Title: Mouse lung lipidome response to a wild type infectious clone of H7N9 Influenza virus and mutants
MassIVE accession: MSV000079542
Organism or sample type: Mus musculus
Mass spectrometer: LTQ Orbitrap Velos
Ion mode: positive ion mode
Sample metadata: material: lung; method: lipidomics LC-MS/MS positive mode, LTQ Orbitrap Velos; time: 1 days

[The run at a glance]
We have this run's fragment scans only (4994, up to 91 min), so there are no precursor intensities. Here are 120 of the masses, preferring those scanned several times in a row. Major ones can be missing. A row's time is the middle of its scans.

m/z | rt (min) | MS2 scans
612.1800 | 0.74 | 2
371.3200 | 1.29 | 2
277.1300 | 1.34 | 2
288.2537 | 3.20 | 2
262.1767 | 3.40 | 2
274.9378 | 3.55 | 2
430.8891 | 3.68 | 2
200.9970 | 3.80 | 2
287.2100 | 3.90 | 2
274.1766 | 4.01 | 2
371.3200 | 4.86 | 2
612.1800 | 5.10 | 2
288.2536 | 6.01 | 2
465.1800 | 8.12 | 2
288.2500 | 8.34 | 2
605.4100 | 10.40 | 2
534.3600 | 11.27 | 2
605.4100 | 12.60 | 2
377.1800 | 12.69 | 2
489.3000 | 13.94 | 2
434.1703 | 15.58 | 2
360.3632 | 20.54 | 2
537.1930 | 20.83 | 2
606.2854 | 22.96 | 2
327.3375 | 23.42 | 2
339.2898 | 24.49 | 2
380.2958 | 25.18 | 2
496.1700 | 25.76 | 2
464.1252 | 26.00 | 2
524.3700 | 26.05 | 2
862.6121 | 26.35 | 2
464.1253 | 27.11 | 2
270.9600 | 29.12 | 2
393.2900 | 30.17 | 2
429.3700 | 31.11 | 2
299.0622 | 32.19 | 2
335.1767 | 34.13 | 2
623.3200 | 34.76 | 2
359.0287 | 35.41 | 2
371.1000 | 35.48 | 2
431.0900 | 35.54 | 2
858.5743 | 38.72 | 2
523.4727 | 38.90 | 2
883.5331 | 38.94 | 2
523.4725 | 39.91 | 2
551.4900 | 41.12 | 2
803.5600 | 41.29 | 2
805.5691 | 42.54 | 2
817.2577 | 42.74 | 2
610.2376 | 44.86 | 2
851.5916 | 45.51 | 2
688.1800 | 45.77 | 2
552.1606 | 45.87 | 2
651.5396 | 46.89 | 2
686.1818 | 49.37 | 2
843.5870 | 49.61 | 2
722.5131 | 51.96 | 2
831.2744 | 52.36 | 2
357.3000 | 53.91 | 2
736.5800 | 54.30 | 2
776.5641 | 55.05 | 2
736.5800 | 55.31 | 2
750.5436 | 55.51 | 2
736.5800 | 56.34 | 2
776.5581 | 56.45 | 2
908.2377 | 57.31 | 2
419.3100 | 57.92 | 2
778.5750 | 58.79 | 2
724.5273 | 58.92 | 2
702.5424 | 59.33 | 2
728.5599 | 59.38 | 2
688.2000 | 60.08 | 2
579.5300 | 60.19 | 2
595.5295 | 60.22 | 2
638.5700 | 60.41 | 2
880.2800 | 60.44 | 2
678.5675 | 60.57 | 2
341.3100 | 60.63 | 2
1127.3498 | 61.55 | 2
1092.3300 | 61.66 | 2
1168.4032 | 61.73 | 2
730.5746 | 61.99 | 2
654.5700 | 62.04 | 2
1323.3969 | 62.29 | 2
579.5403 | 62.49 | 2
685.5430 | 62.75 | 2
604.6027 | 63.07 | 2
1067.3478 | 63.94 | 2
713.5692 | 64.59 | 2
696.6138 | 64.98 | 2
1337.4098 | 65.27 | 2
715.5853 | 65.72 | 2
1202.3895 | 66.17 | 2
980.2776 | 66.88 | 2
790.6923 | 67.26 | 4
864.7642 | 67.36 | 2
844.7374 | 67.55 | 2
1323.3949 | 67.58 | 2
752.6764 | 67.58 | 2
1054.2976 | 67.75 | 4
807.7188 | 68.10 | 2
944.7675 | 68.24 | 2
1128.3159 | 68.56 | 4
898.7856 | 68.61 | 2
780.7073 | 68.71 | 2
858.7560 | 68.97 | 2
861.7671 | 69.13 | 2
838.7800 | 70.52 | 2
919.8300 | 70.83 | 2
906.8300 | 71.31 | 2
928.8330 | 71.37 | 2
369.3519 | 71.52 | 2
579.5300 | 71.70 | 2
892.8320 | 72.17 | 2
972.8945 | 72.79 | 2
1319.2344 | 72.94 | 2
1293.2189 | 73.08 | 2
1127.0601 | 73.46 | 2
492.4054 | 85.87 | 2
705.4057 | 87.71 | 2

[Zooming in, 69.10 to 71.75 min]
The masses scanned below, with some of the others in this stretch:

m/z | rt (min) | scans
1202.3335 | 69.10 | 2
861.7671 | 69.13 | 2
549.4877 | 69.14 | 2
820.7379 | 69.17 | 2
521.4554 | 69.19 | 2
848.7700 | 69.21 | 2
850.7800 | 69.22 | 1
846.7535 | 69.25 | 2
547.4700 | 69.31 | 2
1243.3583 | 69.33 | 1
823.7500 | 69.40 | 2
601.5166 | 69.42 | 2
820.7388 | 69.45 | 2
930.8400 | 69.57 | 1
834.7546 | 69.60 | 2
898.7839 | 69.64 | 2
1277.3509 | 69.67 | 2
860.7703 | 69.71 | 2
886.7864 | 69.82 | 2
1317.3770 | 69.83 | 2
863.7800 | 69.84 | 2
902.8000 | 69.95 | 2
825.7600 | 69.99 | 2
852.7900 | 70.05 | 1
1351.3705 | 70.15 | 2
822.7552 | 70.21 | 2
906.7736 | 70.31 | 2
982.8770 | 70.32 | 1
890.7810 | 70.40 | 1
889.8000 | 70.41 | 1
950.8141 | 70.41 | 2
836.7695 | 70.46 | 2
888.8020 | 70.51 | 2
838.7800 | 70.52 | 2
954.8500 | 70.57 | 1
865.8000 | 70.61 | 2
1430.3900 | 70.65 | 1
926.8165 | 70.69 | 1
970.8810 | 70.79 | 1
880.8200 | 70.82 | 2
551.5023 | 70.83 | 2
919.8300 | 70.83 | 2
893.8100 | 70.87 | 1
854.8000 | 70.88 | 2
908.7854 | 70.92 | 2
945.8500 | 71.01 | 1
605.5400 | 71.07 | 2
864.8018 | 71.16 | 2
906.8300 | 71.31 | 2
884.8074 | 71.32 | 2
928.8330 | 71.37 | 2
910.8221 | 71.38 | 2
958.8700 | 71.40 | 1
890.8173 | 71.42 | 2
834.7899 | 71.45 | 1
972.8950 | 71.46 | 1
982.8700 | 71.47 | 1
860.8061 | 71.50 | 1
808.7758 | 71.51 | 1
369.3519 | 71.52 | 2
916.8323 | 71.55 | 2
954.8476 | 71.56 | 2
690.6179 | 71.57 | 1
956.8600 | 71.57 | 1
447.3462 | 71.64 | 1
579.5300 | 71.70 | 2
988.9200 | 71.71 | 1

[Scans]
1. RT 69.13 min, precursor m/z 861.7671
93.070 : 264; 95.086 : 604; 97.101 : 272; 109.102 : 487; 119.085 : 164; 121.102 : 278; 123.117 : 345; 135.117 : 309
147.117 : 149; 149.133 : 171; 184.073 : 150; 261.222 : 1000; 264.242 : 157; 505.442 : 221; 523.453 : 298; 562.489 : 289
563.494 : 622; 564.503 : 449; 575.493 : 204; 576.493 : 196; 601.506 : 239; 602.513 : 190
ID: Fragments with one fitting formula: 149.133 C11H17+, 147.117 C11H15+, 135.117 C10H15+, 123.117 C9H15+, 121.102 C9H13+, 109.102 C8H13+, 97.101 C7H13+, 95.086 C7H11+, 93.070 C7H9+. No formula scored well. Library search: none.

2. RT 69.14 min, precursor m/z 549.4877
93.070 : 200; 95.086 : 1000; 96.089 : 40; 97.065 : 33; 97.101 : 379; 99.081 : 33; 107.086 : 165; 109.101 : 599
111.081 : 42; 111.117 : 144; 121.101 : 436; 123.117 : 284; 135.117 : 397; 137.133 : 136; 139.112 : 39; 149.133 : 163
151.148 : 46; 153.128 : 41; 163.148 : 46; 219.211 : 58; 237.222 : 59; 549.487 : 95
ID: The ion is C35H65O4+. Estimated probability 0.99. Class: Glycerolipids.
Peak formulas, by exact mass: m/z 549.487 C35H65O4+ (precursor); m/z 237.222 C16H29O+; m/z 219.211 C16H27+; m/z 163.148 C12H19+; m/z 153.128 C10H17O+; m/z 151.148 C11H19+; m/z 149.133 C11H17+; m/z 137.133 C10H17+; m/z 135.117 C10H15+; m/z 123.117 C9H15+; m/z 121.101 C9H13+; m/z 111.117 C8H15+; m/z 111.081 C7H11O+; m/z 109.101 C8H13+; m/z 107.086 C8H11+; m/z 97.101 C7H13+; m/z 95.086 C7H11+; m/z 93.070 C7H9+

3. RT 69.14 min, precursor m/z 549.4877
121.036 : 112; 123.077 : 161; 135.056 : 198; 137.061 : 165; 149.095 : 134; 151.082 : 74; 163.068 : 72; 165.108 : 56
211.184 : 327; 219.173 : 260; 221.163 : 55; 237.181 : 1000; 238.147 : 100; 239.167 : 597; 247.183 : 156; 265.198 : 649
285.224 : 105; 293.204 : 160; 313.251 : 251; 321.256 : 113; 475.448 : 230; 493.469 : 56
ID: The ion is C35H65O4+. A better scan would help confirm this.

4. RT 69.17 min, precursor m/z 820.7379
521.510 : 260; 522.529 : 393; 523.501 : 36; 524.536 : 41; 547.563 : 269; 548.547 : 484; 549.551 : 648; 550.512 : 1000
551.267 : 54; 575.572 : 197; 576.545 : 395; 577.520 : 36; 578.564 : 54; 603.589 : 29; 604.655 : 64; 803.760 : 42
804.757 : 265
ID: Tentative composition C51H98NO6+. A better scan would help confirm this.

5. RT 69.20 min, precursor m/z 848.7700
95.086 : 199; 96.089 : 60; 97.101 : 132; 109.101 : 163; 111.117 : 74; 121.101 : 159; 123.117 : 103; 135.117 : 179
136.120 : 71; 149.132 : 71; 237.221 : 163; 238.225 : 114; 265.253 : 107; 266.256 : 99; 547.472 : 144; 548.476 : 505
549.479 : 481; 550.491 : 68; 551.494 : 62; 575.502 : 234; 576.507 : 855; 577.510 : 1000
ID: Tentative composition C53H102NO6+. A better scan would help confirm this.

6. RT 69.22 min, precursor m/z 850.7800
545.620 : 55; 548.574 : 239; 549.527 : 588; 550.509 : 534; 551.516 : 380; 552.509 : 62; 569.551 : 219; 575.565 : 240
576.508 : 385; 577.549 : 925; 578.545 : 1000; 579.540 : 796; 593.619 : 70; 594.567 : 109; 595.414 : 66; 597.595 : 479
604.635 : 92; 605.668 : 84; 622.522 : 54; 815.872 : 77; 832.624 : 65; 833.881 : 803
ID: Tentative composition C53H102NO6+. What was isolated is the M+2 isotope of that ion.

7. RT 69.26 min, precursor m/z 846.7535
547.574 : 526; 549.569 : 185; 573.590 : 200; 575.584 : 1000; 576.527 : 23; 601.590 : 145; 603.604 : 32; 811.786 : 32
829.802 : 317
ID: The ion is C53H100NO6+. A better scan would help confirm this.

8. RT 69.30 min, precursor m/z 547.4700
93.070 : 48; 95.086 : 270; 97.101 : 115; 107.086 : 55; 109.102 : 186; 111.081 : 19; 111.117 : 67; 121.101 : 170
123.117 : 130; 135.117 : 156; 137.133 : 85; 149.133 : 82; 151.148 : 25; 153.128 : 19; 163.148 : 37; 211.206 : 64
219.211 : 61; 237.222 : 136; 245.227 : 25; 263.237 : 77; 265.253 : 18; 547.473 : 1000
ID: C35H63O4+; most likely C35H64O5 as [M+H-H2O]+. No structure assigned. Estimated probability 0.92.
Peak formulas, by exact mass: m/z 547.473 C35H63O4+ (precursor); m/z 265.253 C18H33O+; m/z 263.237 C18H31O+; m/z 245.227 C18H29+; m/z 237.222 C16H29O+; m/z 219.211 C16H27+; m/z 211.206 C14H27O+; m/z 163.148 C12H19+; m/z 153.128 C10H17O+; m/z 151.148 C11H19+; m/z 149.133 C11H17+; m/z 137.133 C10H17+; m/z 135.117 C10H15+; m/z 123.117 C9H15+; m/z 121.101 C9H13+; m/z 111.117 C8H15+; m/z 111.081 C7H11O+; m/z 109.102 C8H13+; m/z 107.086 C8H11+; m/z 97.101 C7H13+; m/z 95.086 C7H11+; m/z 93.070 C7H9+

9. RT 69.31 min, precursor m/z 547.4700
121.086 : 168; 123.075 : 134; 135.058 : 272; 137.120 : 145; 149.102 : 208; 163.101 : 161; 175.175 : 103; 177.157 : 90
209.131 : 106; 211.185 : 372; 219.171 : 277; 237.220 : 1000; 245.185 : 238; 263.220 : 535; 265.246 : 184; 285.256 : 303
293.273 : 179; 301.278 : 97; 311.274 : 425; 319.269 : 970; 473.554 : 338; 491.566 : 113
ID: The ion is C35H63O4+. A better scan would help confirm this.

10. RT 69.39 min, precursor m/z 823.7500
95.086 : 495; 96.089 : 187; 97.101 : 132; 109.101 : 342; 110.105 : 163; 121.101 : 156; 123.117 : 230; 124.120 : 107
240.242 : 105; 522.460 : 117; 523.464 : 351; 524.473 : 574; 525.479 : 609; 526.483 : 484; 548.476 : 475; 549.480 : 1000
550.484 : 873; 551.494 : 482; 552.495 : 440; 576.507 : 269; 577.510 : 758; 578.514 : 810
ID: Tentative composition C50H99N2O6+. Estimated probability 0.58.
Peak formulas, by exact mass: m/z 578.514 C36H68NO4+; m/z 550.484 C34H64NO4+; m/z 526.483 C32H64NO4+; m/z 123.117 C9H15+; m/z 121.101 C9H13+; m/z 109.101 C8H13+; m/z 97.101 C7H13+; m/z 95.086 C7H11+

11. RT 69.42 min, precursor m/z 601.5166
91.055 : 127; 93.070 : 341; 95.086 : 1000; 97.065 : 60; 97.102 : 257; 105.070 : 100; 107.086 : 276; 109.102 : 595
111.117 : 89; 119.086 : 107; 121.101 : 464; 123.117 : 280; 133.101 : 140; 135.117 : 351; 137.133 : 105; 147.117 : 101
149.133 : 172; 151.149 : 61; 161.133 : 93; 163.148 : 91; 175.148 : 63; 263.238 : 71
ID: C39H69O4+; most likely C39H70O5 as [M+H-H2O]+. No structure assigned. Estimated probability 0.84.
Peak formulas, by exact mass: m/z 263.238 C18H31O+; m/z 175.148 C13H19+; m/z 163.148 C12H19+; m/z 161.133 C12H17+; m/z 151.149 C11H19+; m/z 149.133 C11H17+; m/z 147.117 C11H15+; m/z 137.133 C10H17+; m/z 135.117 C10H15+; m/z 133.101 C10H13+; m/z 123.117 C9H15+; m/z 121.101 C9H13+; m/z 119.086 C9H11+; m/z 111.117 C8H15+; m/z 109.102 C8H13+; m/z 107.086 C8H11+; m/z 105.070 C8H9+; m/z 97.102 C7H13+; m/z 97.065 C6H9O+; m/z 95.086 C7H11+; m/z 93.070 C7H9+; m/z 91.055 C7H7+

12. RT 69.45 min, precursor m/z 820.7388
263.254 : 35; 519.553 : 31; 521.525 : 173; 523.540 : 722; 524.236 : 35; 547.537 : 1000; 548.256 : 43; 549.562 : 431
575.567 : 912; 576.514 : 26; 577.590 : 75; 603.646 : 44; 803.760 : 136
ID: Tentative composition C51H98NO6+. A better scan would help confirm this.

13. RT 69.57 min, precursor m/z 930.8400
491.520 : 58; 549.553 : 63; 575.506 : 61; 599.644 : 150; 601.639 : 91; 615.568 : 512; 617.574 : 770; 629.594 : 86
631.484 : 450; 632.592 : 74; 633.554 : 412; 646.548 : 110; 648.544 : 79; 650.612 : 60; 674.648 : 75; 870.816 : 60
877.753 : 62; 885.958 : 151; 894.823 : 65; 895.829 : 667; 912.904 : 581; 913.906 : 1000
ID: Tentative composition C59H110NO6+. What was isolated is the M+2 isotope of that ion.

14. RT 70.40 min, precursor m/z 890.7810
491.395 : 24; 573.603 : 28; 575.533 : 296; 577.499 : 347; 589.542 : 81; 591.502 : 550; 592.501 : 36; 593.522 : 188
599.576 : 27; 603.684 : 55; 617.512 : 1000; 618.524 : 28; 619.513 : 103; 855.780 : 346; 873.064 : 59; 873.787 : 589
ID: Tentative composition C55H104NO7+.

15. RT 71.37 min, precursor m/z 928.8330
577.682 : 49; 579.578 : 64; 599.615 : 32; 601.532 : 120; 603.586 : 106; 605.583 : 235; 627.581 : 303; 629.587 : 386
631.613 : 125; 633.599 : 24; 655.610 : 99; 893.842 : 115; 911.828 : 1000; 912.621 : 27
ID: The ion is C59H110NO6+. Estimated probability 0.90.
Peak formulas, by exact mass: m/z 911.828 C59H109NO5+•; m/z 629.587 C42H77O3+

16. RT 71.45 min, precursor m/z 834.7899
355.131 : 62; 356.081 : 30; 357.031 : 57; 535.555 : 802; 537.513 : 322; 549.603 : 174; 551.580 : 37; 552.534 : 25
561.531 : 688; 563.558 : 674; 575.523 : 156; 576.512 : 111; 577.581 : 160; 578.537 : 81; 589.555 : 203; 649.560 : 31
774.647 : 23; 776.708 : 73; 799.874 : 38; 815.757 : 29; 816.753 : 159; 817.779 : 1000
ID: Tentative composition C53H104NO5+.

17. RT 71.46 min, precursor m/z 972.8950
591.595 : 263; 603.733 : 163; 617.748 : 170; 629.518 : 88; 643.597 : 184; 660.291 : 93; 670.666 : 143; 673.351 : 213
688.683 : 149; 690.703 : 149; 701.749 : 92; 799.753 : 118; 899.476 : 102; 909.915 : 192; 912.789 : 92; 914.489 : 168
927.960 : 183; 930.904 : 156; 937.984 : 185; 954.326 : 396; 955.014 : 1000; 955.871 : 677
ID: Tentative composition C62H118NO6+.

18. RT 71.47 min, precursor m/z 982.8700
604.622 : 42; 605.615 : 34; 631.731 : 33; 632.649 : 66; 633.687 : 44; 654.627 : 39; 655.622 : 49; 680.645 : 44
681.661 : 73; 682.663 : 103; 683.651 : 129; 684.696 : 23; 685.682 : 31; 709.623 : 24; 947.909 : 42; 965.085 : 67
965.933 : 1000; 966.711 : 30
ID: Tentative composition C63H114NO6+. What was isolated is the M+2 isotope of that ion.

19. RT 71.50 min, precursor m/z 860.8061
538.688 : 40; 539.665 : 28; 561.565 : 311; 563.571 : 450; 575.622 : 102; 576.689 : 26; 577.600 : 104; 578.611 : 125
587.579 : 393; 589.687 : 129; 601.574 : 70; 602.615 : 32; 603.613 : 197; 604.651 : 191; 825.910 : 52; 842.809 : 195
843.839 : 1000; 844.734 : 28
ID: Tentative composition C55H106NO5+.

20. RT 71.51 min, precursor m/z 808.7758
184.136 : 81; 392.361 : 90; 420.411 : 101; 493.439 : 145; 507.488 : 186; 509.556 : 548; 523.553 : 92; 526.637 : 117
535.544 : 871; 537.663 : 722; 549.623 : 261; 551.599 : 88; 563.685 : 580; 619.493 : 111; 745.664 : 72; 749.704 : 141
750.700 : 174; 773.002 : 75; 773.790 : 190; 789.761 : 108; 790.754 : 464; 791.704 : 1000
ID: Tentative composition C51H102NO5+.

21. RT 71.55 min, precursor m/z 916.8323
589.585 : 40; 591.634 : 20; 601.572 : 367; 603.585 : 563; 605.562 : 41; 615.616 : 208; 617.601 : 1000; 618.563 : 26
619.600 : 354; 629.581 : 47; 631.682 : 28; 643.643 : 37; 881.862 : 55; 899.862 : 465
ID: Tentative composition C58H110NO6+.

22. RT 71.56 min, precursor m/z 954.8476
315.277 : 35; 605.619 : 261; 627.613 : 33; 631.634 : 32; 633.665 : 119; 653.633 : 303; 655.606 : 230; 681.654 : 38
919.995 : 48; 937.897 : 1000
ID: Tentative composition C61H112NO6+. A better scan would help confirm this. Much of the strong signal is not assigned to this ion.

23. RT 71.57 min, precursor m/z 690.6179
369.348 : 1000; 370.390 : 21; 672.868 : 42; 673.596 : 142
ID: Tentative composition C47H80NO2+.

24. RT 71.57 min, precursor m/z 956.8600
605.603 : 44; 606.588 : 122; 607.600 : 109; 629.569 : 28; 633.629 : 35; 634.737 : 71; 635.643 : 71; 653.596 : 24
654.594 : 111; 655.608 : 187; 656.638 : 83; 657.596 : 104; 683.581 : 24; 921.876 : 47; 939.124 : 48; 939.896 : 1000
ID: Tentative composition C61H112NO6+. What was isolated is the M+2 isotope of that ion.

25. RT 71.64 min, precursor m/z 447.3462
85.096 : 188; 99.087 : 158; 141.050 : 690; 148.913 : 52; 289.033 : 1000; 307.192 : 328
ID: Tentative composition C28H47O4+. A better scan would help confirm this. Much of the strong signal is not assigned to this ion.

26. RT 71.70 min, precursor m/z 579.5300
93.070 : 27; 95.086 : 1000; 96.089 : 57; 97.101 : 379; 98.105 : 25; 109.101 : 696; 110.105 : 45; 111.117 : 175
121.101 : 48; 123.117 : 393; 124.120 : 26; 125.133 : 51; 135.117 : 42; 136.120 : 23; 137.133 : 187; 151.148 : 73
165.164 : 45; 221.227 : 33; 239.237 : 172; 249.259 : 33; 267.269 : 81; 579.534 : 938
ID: Fragments with one fitting formula: 151.148 C11H19+, 137.133 C10H17+, 125.133 C9H17+, 123.117 C9H15+, 111.117 C8H15+, 109.101 C8H13+, 97.101 C7H13+, 95.086 C7H11+. No formula scored well. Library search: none.

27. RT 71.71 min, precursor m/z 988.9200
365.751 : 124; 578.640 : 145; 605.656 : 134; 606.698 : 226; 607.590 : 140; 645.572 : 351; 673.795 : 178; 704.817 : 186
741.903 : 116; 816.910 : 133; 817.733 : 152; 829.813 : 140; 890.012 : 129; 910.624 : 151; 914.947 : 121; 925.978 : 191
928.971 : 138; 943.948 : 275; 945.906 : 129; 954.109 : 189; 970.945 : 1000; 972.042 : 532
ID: Tentative composition C63H120NO6+. What was isolated is the M+2 isotope of that ion.

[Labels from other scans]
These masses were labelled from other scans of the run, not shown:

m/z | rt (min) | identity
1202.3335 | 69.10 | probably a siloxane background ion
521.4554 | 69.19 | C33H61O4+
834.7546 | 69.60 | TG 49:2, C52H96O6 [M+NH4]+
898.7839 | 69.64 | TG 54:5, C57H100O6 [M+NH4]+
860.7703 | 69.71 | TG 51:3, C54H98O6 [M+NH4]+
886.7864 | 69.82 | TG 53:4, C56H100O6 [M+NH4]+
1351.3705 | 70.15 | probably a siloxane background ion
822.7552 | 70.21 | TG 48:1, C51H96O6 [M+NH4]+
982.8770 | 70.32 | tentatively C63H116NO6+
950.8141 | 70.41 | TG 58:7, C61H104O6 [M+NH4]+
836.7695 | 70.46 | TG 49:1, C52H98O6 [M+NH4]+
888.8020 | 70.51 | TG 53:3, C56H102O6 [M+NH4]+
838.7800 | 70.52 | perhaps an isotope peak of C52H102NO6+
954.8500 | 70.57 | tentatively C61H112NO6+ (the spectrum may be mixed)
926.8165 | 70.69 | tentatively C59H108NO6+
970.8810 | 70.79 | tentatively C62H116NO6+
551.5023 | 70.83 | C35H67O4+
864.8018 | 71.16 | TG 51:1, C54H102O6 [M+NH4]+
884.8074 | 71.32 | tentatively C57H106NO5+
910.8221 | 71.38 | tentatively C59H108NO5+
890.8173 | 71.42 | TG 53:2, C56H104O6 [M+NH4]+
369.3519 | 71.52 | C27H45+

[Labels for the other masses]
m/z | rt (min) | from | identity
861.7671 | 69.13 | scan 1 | unlabelled
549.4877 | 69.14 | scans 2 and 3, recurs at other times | C35H65O4+ (perhaps background, or a peak's tail)
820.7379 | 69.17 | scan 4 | tentatively C51H98NO6+
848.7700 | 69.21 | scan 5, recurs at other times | tentatively C53H102NO6+ (perhaps background, or a peak's tail)
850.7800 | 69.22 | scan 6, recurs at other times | perhaps an isotope peak of C53H102NO6+ (perhaps background, or a peak's tail)
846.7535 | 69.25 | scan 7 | probably C53H100NO6+
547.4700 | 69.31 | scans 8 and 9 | probably C35H64O5 [M+H-H2O]+
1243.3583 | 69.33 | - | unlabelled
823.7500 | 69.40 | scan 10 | tentatively C50H99N2O6+
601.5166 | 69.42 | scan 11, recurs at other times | probably C39H70O5 [M+H-H2O]+ (perhaps background, or a peak's tail)
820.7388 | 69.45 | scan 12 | tentatively C51H98NO6+
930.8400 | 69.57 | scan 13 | perhaps an isotope peak of C59H110NO6+
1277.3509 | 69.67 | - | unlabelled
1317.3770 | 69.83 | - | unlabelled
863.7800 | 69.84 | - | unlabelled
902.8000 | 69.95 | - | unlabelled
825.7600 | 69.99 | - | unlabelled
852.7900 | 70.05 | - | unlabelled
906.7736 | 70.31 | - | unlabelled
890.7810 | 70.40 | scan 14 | tentatively C55H104NO7+
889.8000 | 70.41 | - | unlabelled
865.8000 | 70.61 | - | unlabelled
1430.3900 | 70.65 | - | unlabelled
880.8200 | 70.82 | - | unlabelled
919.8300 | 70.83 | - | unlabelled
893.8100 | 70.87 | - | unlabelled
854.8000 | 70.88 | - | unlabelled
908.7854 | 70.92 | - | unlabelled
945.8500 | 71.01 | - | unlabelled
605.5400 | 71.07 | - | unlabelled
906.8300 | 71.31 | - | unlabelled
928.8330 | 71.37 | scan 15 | C59H110NO6+
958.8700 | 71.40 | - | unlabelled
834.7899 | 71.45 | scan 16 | tentatively C53H104NO5+
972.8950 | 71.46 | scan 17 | tentatively C62H118NO6+
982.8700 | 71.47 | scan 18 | perhaps an isotope peak of C63H114NO6+
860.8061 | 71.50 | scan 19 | tentatively C55H106NO5+
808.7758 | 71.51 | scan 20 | tentatively C51H102NO5+
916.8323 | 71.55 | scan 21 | tentatively C58H110NO6+
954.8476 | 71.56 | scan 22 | tentatively C61H112NO6+ (the spectrum may be mixed)
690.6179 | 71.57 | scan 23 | tentatively C47H80NO2+
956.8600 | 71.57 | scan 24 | perhaps an isotope peak of C61H112NO6+
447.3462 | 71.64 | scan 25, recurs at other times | tentatively C28H47O4+ (the spectrum may be mixed) (perhaps background, or a peak's tail)
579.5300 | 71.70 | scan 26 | unlabelled
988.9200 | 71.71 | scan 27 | perhaps an isotope peak of C63H120NO6+